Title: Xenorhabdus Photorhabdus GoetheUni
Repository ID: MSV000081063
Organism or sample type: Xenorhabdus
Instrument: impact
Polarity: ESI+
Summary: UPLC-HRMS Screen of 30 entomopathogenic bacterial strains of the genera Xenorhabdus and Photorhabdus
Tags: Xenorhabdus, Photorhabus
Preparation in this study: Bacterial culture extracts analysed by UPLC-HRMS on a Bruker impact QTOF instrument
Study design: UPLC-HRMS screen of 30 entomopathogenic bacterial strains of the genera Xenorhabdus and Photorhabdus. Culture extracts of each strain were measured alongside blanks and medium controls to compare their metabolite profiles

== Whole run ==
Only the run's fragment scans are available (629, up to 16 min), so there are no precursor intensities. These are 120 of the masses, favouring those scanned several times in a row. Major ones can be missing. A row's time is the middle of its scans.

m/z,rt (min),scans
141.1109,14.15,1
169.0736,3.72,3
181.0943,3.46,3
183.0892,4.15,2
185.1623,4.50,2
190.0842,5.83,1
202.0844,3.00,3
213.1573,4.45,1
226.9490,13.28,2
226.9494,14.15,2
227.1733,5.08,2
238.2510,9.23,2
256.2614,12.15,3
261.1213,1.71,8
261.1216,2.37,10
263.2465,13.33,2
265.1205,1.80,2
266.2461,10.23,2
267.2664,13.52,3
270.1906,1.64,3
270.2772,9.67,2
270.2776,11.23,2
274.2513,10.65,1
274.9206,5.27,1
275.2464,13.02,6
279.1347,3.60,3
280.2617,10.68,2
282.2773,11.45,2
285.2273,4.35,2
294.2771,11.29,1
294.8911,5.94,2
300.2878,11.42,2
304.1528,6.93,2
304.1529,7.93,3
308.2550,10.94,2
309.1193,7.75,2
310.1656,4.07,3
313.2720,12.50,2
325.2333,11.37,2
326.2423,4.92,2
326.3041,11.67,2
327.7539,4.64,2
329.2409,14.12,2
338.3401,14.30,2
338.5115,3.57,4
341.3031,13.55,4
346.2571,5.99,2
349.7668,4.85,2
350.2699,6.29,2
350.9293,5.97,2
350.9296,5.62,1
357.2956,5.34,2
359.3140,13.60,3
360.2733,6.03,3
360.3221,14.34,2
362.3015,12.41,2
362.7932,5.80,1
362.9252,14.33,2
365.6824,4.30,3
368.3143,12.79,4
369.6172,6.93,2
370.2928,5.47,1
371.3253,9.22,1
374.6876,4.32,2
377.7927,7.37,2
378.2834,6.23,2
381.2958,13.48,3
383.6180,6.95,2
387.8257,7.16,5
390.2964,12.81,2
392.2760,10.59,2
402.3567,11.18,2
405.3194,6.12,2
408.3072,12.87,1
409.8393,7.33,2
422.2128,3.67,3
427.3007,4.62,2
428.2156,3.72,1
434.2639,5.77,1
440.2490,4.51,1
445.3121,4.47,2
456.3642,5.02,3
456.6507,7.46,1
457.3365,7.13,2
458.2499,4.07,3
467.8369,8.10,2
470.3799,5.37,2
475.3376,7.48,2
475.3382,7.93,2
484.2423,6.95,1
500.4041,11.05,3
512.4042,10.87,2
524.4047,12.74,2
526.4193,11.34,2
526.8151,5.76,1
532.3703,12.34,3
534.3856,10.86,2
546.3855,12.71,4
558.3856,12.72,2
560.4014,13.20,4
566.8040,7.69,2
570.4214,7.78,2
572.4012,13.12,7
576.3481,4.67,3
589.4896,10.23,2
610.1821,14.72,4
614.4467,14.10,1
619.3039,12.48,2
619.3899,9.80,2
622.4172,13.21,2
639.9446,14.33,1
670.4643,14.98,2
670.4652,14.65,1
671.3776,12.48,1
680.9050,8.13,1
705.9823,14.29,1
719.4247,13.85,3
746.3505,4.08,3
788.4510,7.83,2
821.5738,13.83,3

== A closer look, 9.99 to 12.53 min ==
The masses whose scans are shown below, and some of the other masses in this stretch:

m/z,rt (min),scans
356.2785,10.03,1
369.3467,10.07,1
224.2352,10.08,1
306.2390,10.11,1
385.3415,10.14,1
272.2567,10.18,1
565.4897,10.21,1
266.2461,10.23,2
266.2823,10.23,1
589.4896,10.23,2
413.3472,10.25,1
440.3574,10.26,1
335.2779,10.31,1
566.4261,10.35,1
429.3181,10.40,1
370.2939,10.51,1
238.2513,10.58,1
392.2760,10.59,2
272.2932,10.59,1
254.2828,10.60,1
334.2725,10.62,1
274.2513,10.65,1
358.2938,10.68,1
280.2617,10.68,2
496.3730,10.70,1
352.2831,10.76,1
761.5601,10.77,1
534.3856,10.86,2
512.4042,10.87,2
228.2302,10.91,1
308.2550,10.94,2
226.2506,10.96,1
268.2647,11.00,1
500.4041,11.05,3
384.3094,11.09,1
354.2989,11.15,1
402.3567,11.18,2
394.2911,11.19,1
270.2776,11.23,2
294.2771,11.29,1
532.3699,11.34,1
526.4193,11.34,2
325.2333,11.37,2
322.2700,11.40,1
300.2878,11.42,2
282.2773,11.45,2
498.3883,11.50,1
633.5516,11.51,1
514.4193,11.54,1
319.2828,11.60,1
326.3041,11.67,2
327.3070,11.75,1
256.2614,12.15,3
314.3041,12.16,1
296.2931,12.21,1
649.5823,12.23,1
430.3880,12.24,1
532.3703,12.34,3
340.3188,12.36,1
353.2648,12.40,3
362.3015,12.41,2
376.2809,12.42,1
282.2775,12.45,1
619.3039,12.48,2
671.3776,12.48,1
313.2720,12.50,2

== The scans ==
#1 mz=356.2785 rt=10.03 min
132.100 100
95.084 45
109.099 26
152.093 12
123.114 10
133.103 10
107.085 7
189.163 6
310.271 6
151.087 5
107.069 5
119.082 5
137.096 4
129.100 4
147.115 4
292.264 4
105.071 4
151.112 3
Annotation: Likely formula C20H37NO4 ([M+H]+, ion C20H38NO4+). Confidence 0.93. Class: Carboxylic acids and derivatives.
Assigned peaks:
- 95.084 C7H11+
- 107.069 C4H11O3+
- 107.085 C8H11+
- 109.099 C8H13+
- 123.114 C9H15+
- 132.100 C6H14NO2+
- 137.096 C9H13O+
- 147.115 C11H15+
- 189.163 C14H21+
- 292.264 C19H34NO+ loss of CH2O2 + H2O
- 310.271 C19H36NO2+ loss of CH2O2

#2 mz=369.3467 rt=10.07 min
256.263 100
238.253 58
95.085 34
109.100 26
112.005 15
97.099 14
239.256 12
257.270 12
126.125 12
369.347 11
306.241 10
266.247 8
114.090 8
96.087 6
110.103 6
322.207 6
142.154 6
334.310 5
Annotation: Ion formula probably C22H45N2O2+. Confidence 0.51.
Assigned peaks:
- 95.085 C7H11+
- 97.099 C7H13+
- 109.100 C8H13+
- 114.090 C6H12NO+
- 126.125 C8H16N+
- 238.253 C16H32N+ loss of C6H13NO2
- 256.263 C16H34NO+ loss of C6H11NO
- 266.247 C17H32NO+ loss of C5H13NO
- 334.310 C22H40NO+ loss of H2O + NH3
- 369.347 C22H45N2O2+ precursor

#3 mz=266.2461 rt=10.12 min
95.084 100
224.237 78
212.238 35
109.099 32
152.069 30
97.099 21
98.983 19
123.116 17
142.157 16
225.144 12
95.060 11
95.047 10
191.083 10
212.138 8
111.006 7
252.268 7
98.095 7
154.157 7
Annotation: Ion formula probably C17H32NO+. Confidence 0.59.
Assigned peaks:
- 95.047 C6H7O+ loss of C11H25N
- 95.084 C7H11+ loss of C10H21NO
- 97.099 C7H13+ loss of C10H19NO
- 98.095 C6H12N+ loss of C11H20O
- 109.099 C8H13+ loss of C9H19NO
- 123.116 C9H15+ loss of C8H17NO
- 142.157 C9H20N+ loss of C8H12O
- 154.157 C10H20N+ loss of C7H12O
- 212.238 C14H30N+ loss of C3H2O
- 224.237 C15H30N+ loss of C2H2O

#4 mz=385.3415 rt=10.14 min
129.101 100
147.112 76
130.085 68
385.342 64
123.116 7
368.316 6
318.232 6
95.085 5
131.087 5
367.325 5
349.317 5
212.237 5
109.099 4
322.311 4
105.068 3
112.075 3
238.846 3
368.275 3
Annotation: Tentatively Lys-C16:0, CCCCCCCCCCCCCCCC(=O)NC(CCCCN)C(=O)O or a related isomer (C22H44N2O3, [M+H]+). Confidence 0.69.
Chance of each structure for C22H44N2O3 [M+H]+:
- Lys-C16:0, CCCCCCCCCCCCCCCC(=O)NC(CCCCN)C(=O)O: 0.19
- not listed: 0.81
Assigned peaks:
- 95.085 C7H11+
- 123.116 C9H15+
- 130.085 C6H12NO2+
- 147.112 C6H15N2O2+
- 212.237 C14H30N+ loss of C8H15NO3
- 349.317 C22H41N2O+ loss of 2 H2O
- 367.325 C22H43N2O2+ loss of H2O
- 368.316 C22H42NO3+ loss of NH3
- 385.342 C22H45N2O3+ precursor

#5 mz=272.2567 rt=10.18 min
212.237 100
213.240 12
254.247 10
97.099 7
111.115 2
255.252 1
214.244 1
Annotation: Likely formula C16H33NO2 ([M+H]+, ion C16H34NO2+). Confidence 0.90.
Chance of each structure for C16H33NO2 [M+H]+:
- N-(3-hydroxytetradecan-2-yl)acetamide, CCCCCCCCCCCC(O)C(C)NC(C)=O: 0.18
- CCCCCCCCCCCC(OC(C)=O)C(C)N (in silico): 0.06
- CC(=O)NCCCCCCCCCCCC(C)(C)O (in silico): 0.03
- not listed: 0.73
Assigned peaks:
- 97.099 C7H13+ loss of C9H21NO2
- 212.237 C14H30N+ loss of C2H4O2
- 254.247 C16H32NO+ loss of H2O

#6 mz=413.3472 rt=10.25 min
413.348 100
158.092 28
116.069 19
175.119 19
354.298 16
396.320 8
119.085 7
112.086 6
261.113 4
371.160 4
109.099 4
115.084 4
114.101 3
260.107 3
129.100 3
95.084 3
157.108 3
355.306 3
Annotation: C22H44N4O3, [M+H]+: C16:0 N-Acyl Arginine or an isomer (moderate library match). CCCCCCCCCCCCCCCC(=O)NC(CCCN=C(N)N)C(=O)O Chain isomers are possible.
Assigned peaks:
- 95.084 C7H11+
- 109.099 C8H13+
- 112.086 C5H10N3+
- 114.101 C5H12N3+
- 115.084 C5H11N2O+
- 116.069 C5H10NO2+
- 157.108 C6H13N4O+
- 354.298 C21H40NO3+ loss of CH5N3
- 355.306 C19H39N4O2+ loss of C3H6O
- 396.320 C22H42N3O3+ loss of NH3
- 413.348 C22H45N4O3+ precursor

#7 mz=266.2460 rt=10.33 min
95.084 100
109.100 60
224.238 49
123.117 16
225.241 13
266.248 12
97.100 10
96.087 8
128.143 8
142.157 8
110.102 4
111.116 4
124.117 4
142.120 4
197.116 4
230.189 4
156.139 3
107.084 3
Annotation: The ion is C17H32NO+. Confidence 0.99.
Assigned peaks:
- 95.084 C7H11+ loss of C10H21NO
- 97.100 C7H13+ loss of C10H19NO
- 109.100 C8H13+ loss of C9H19NO
- 111.116 C8H15+ loss of C9H17NO
- 123.117 C9H15+ loss of C8H17NO
- 128.143 C8H18N+ loss of C9H14O
- 142.120 C8H16NO+ loss of C9H16
- 142.157 C9H20N+ loss of C8H12O
- 224.238 C15H30N+ loss of C2H2O
- 266.248 C17H32NO+ precursor

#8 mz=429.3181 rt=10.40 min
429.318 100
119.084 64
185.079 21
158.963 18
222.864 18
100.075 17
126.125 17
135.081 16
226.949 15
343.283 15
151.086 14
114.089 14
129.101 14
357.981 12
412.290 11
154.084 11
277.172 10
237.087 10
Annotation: Neutral losses: NH3 to 412.290. By mass alone: 126.125 C8H16N+. Ranked ion formulas (unconfirmed): C25H41N4O2+, score 0.36. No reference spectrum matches.

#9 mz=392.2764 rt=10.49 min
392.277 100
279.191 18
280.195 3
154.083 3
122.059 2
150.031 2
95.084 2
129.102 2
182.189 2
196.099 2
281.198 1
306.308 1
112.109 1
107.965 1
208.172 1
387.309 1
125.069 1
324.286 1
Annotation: Likely formula C21H39NO4 ([M+Na]+, ion C21H39NNaO4+). Confidence 0.75. Class: Carboxylic acids and derivatives. Another ion of the same compound would help confirm this.
Assigned peaks:
- 122.059 C7H8NO+
- 154.083 C6H13NNaO2+
- 182.189 C12H24N+
- 392.277 C21H39NNaO4+ precursor

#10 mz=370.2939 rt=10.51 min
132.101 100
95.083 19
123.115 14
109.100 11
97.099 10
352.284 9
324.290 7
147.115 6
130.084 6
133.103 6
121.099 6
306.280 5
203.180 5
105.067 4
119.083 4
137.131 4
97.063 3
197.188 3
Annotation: Appears at about the same time as scan 9, and together they fit one molecule, C21H39NO4, as [M+Na]+ there and [M+H]+ here. The ion is then C21H40NO4+.
Assigned peaks:
- 95.083 C7H11+
- 97.099 C7H13+
- 105.067 C8H9+
- 109.100 C8H13+
- 121.099 C9H13+
- 123.115 C9H15+
- 130.084 C6H12NO2+
- 132.101 C6H14NO2+
- 147.115 C11H15+
- 324.290 C20H38NO2+ loss of CH2O2
- 352.284 C21H38NO3+ loss of H2O

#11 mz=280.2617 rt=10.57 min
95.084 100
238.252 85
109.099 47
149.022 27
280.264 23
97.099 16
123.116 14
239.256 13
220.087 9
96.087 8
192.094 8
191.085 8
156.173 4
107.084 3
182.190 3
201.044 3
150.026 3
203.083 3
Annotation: Neutral losses: C2H2O to 238.252. Ranked ion formulas (unconfirmed): C18H34NO+, score 0.65. If right, neutral C18H33NO, [M+H]+. Assuming C18H34NO+: peaks explained: 238.252 C16H32N+, 123.116 C9H15+, 109.099 C8H13+, 97.099 C7H13+, 95.084 C7H11+. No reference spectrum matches.

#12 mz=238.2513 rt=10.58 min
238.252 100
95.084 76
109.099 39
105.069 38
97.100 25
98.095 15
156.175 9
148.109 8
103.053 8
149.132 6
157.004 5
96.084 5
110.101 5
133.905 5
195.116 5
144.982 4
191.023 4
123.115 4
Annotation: Ion formula probably C16H32N+. Confidence 0.88.
Assigned peaks:
- 95.084 C7H11+ loss of C9H21N
- 97.100 C7H13+ loss of C9H19N
- 98.095 C6H12N+ loss of C10H20
- 109.099 C8H13+ loss of C8H19N
- 123.115 C9H15+ loss of C7H17N
- 238.252 C16H32N+ precursor

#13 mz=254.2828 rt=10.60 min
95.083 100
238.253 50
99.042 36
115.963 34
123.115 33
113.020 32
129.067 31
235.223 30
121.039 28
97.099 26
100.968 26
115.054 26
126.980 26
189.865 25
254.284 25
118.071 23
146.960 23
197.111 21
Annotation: Ion formula probably C17H36N+. Another ion of the same compound would help confirm this. Some main peaks are unassigned, so the spectrum may be mixed.

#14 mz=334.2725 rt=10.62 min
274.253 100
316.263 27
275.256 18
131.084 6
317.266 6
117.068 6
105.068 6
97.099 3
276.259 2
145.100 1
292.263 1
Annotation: Likely formula C21H35NO2 ([M+H]+, ion C21H36NO2+). Confidence 0.98.
Assigned peaks:
- 105.068 C8H9+
- 117.068 C9H9+
- 131.084 C10H11+
- 274.253 C19H32N+ loss of C2H4O2
- 316.263 C21H34NO+ loss of H2O

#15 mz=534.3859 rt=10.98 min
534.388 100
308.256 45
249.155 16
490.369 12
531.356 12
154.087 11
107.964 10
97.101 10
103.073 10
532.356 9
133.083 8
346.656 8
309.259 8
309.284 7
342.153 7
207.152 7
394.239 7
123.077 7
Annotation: By mass alone: 97.101 C7H13+. No formula scored well. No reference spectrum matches.

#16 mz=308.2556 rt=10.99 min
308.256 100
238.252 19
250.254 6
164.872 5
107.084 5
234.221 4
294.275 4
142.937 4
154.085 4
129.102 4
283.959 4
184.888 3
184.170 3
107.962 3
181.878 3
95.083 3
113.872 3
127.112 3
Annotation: The ion is C17H35NNaO2+. Another ion of the same compound would help confirm this.

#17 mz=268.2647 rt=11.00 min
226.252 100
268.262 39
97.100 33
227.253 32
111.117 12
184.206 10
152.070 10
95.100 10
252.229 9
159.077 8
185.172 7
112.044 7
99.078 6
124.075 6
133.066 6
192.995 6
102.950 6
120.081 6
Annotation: The ion is C17H34NO+. A better scan would help confirm this. Confidence 0.95.
Chance of each structure for C17H33NO [M+H]+:
- CCCCC=CCCCCCCCCCNC(C)=O (in silico): 0.13
- not listed: 0.87
Assigned peaks:
- 97.100 C7H13+ loss of C10H21NO
- 99.078 C6H11O+ loss of C11H23N
- 111.117 C8H15+ loss of C9H19NO
- 184.206 C12H26N+ loss of C5H8O
- 226.252 C15H32N+ loss of C2H2O
- 252.229 C16H30NO+ loss of CH4
- 268.262 C17H34NO+ precursor

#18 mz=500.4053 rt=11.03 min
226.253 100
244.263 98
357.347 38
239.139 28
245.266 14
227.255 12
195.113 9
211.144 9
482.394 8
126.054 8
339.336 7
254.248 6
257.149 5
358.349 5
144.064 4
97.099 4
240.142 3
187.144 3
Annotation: Ion formula probably C27H54N3O5+. Confidence 0.61.
Assigned peaks:
- 126.054 C6H8NO2+
- 226.253 C15H32N+
- 244.263 C15H34NO+
- 254.248 C16H32NO+
- 339.336 C21H43N2O+ loss of C6H11NO4
- 482.394 C27H52N3O4+ loss of H2O

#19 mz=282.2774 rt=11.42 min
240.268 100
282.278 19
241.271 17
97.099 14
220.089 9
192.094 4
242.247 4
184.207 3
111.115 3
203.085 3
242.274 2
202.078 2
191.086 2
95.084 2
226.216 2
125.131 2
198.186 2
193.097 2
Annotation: Ion formula probably C18H36NO+. A better scan would help confirm this. Confidence 0.89.
Assigned peaks:
- 97.099 C7H13+ loss of C11H23NO
- 240.268 C16H34N+ loss of C2H2O
- 242.247 C15H32NO+ loss of C3H4
- 282.278 C18H36NO+ precursor

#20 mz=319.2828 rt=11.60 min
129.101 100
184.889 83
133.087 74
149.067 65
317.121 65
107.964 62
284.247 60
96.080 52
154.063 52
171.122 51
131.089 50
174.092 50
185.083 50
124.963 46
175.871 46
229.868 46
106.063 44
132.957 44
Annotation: Neutral losses: H2O + NH3 to 284.247. By mass alone: 96.080 C6H10N+. No formula scored well. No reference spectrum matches.

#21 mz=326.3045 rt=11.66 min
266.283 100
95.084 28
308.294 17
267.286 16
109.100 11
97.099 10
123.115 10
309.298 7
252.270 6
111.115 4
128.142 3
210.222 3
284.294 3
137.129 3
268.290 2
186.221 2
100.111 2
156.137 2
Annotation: Ion formula probably C20H40NO2+. Confidence 0.79.
Assigned peaks:
- 95.084 C7H11+
- 97.099 C7H13+
- 109.100 C8H13+
- 123.115 C9H15+
- 266.283 C18H36N+ loss of C2H4O2
- 308.294 C20H38NO+ loss of H2O

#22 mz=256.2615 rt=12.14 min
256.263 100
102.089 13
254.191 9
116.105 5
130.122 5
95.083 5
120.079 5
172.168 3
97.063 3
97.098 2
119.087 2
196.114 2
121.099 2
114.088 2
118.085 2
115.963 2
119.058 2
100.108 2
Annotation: The ion is C16H34NO+. A better scan would help confirm this.

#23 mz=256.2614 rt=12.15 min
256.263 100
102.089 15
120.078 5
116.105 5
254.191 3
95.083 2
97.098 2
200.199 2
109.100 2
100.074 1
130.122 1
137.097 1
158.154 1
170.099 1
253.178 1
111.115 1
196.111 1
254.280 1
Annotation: Likely formula C16H33NO ([M+H]+, ion C16H34NO+). Confidence 0.95.
Chance of each structure for C16H33NO [M+H]+:
- Palmitamide, CCCCCCCCCCCCCCCC(N)=O: 0.10
- N,N-dimethyltetradecanamide, CCCCCCCCCCCCCC(=O)N(C)C: 0.05
- N-methylpentadecanamide, CCCCCCCCCCCCCCC(=O)NC: 0.04
- not listed: 0.81
Assigned peaks:
- 95.083 C7H11+
- 100.074 C5H10NO+ loss of C11H24
- 102.089 C5H12NO+ loss of C11H22
- 109.100 C8H13+
- 111.115 C8H15+ loss of C8H19NO
- 116.105 C6H14NO+ loss of C10H20
- 130.122 C7H16NO+ loss of C9H18
- 200.199 C12H26NO+ loss of C4H8
- 256.263 C16H34NO+ precursor

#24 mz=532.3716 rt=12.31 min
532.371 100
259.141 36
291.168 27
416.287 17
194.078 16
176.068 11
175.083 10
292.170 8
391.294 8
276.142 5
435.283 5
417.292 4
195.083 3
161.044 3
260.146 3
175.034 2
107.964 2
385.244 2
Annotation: Ranked ion formulas (unconfirmed): C28H55NO6P+, score 0.40. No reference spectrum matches.

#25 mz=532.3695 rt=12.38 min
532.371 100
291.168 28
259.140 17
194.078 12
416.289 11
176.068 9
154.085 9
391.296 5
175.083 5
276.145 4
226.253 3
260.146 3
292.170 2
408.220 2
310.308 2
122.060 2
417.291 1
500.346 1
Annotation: Ranked ion formulas (unconfirmed): C28H55NO6P+, score 0.09. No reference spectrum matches.

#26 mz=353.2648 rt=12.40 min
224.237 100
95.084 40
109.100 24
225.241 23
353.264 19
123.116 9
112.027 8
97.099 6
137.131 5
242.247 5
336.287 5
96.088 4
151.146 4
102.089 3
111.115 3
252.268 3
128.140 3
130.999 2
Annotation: Ion formula probably C19H38NaO4+. Another ion of the same compound would help confirm this.

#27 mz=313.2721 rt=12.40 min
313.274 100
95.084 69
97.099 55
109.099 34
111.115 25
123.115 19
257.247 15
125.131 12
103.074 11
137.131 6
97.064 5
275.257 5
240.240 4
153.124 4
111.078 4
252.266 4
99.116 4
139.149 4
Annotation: Probably MG 16:0, C19H38O4, as [M+H-H2O]+. Confidence 0.72.
Assigned peaks:
- 95.084 C7H11+
- 97.064 C6H9O+
- 97.099 C7H13+
- 99.116 C7H15+
- 103.074 C5H11O2+
- 109.099 C8H13+
- 111.078 C7H11O+
- 111.115 C8H15+
- 123.115 C9H15+ loss of C10H22O3
- 125.131 C9H17+ loss of C10H20O3
- 137.131 C10H17+ loss of C9H20O3
- 153.124 C10H17O+ loss of C9H20O2
- 257.247 C16H33O2+ loss of C3H4O
- 275.257 C16H35O3+ loss of C3H2
- 313.274 C19H37O3+ precursor

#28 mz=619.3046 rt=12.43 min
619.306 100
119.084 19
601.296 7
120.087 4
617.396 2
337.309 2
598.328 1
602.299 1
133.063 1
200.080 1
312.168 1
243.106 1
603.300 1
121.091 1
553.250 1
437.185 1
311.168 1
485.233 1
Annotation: Neutral losses: H2O to 601.296. Ranked ion formulas (unconfirmed): C28H47N2O13+, score 0.13. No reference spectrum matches.

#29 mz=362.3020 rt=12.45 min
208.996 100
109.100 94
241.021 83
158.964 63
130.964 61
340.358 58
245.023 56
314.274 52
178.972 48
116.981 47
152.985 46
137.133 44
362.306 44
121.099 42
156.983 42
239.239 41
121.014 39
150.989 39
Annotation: Ion formula probably C21H41NNaO2+. Another ion of the same compound would help confirm this. Some main peaks are unassigned, so the spectrum may be mixed.

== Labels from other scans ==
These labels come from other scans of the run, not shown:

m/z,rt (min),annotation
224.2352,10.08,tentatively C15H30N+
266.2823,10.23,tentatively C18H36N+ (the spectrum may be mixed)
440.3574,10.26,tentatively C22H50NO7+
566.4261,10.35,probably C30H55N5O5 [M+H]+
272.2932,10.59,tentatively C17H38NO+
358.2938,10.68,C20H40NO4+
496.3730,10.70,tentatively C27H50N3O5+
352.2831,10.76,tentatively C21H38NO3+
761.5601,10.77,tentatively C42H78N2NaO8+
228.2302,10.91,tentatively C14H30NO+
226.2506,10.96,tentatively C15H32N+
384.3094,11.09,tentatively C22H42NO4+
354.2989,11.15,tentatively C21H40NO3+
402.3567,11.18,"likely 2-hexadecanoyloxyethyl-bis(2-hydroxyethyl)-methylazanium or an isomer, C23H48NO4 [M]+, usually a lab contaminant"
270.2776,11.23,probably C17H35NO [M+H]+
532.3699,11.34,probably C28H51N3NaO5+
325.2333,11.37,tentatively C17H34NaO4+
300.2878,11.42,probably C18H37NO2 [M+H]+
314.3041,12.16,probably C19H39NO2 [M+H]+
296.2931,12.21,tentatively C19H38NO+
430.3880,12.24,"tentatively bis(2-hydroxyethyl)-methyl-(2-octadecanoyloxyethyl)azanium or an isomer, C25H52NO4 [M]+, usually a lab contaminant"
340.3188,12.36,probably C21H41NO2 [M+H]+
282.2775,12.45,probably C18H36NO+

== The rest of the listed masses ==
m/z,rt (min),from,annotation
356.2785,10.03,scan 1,probably C20H37NO4 [M+H]+
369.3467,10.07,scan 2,tentatively C22H45N2O2+
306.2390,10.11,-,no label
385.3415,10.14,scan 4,"tentatively Lys-C16:0 or an isomer, C22H44N2O3 [M+H]+"
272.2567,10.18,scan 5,probably C16H33NO2 [M+H]+
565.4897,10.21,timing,probably [2M+Na]+ of the molecule that gives 272.2567 (C16H33NO2)
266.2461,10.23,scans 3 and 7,tentatively C17H32NO+
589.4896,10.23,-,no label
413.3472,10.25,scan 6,"tentatively C16:0 N-Acyl Arginine or an isomer, C22H44N4O3 [M+H]+"
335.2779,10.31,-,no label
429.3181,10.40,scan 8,no label
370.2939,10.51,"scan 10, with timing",probably [M+H]+ of the molecule that gives 392.2760 (C21H39NO4)
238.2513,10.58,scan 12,tentatively C16H32N+
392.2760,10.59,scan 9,probably C21H39NO4 [M+Na]+
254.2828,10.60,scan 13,tentatively C17H36N+ (the spectrum may be mixed)
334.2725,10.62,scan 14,probably C21H35NO2 [M+H]+
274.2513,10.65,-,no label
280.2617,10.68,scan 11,no label
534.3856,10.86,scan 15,no label
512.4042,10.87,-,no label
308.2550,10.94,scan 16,probably C17H35NNaO2+
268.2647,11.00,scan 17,probably C17H34NO+
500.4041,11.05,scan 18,tentatively C27H54N3O5+
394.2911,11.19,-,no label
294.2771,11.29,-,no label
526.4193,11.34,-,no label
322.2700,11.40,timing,probably [M+Na]+ of the molecule that gives 300.2878 (C18H37NO2)
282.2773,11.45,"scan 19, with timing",probably [M+H-H2O]+ of the molecule that gives 300.2878 (C18H37NO2)
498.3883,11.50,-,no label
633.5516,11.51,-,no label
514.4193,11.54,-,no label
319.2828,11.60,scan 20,no label
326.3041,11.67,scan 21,tentatively C20H40NO2+
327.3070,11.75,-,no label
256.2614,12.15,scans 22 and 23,probably C16H33NO [M+H]+
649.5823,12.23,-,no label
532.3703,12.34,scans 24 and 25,no label
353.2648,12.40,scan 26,tentatively C19H38NaO4+
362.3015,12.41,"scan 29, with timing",probably [M+Na]+ of the molecule that gives 340.3188 (C21H41NO2)
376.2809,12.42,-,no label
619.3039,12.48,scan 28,no label
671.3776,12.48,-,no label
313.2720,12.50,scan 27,"likely MG 16:0, C19H38O4 [M+H-H2O]+"

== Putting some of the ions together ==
- At 10.18 min, 2 masses probably come from one molecule, C16H33NO2: 272.2567 [M+H]+ and 565.4897 [2M+Na]+.
- At 10.59 min, 2 masses probably come from one molecule, C21H39NO4: 392.2760 [M+Na]+ and 370.2939 [M+H]+.
- At 11.42 min, 3 masses probably come from one molecule, C18H37NO2: 300.2878 [M+H]+, 322.2700 [M+Na]+ and 282.2773 [M+H-H2O]+.
- At 12.36 min, 2 masses probably come from one molecule, C21H41NO2: 340.3188 [M+H]+ and 362.3015 [M+Na]+.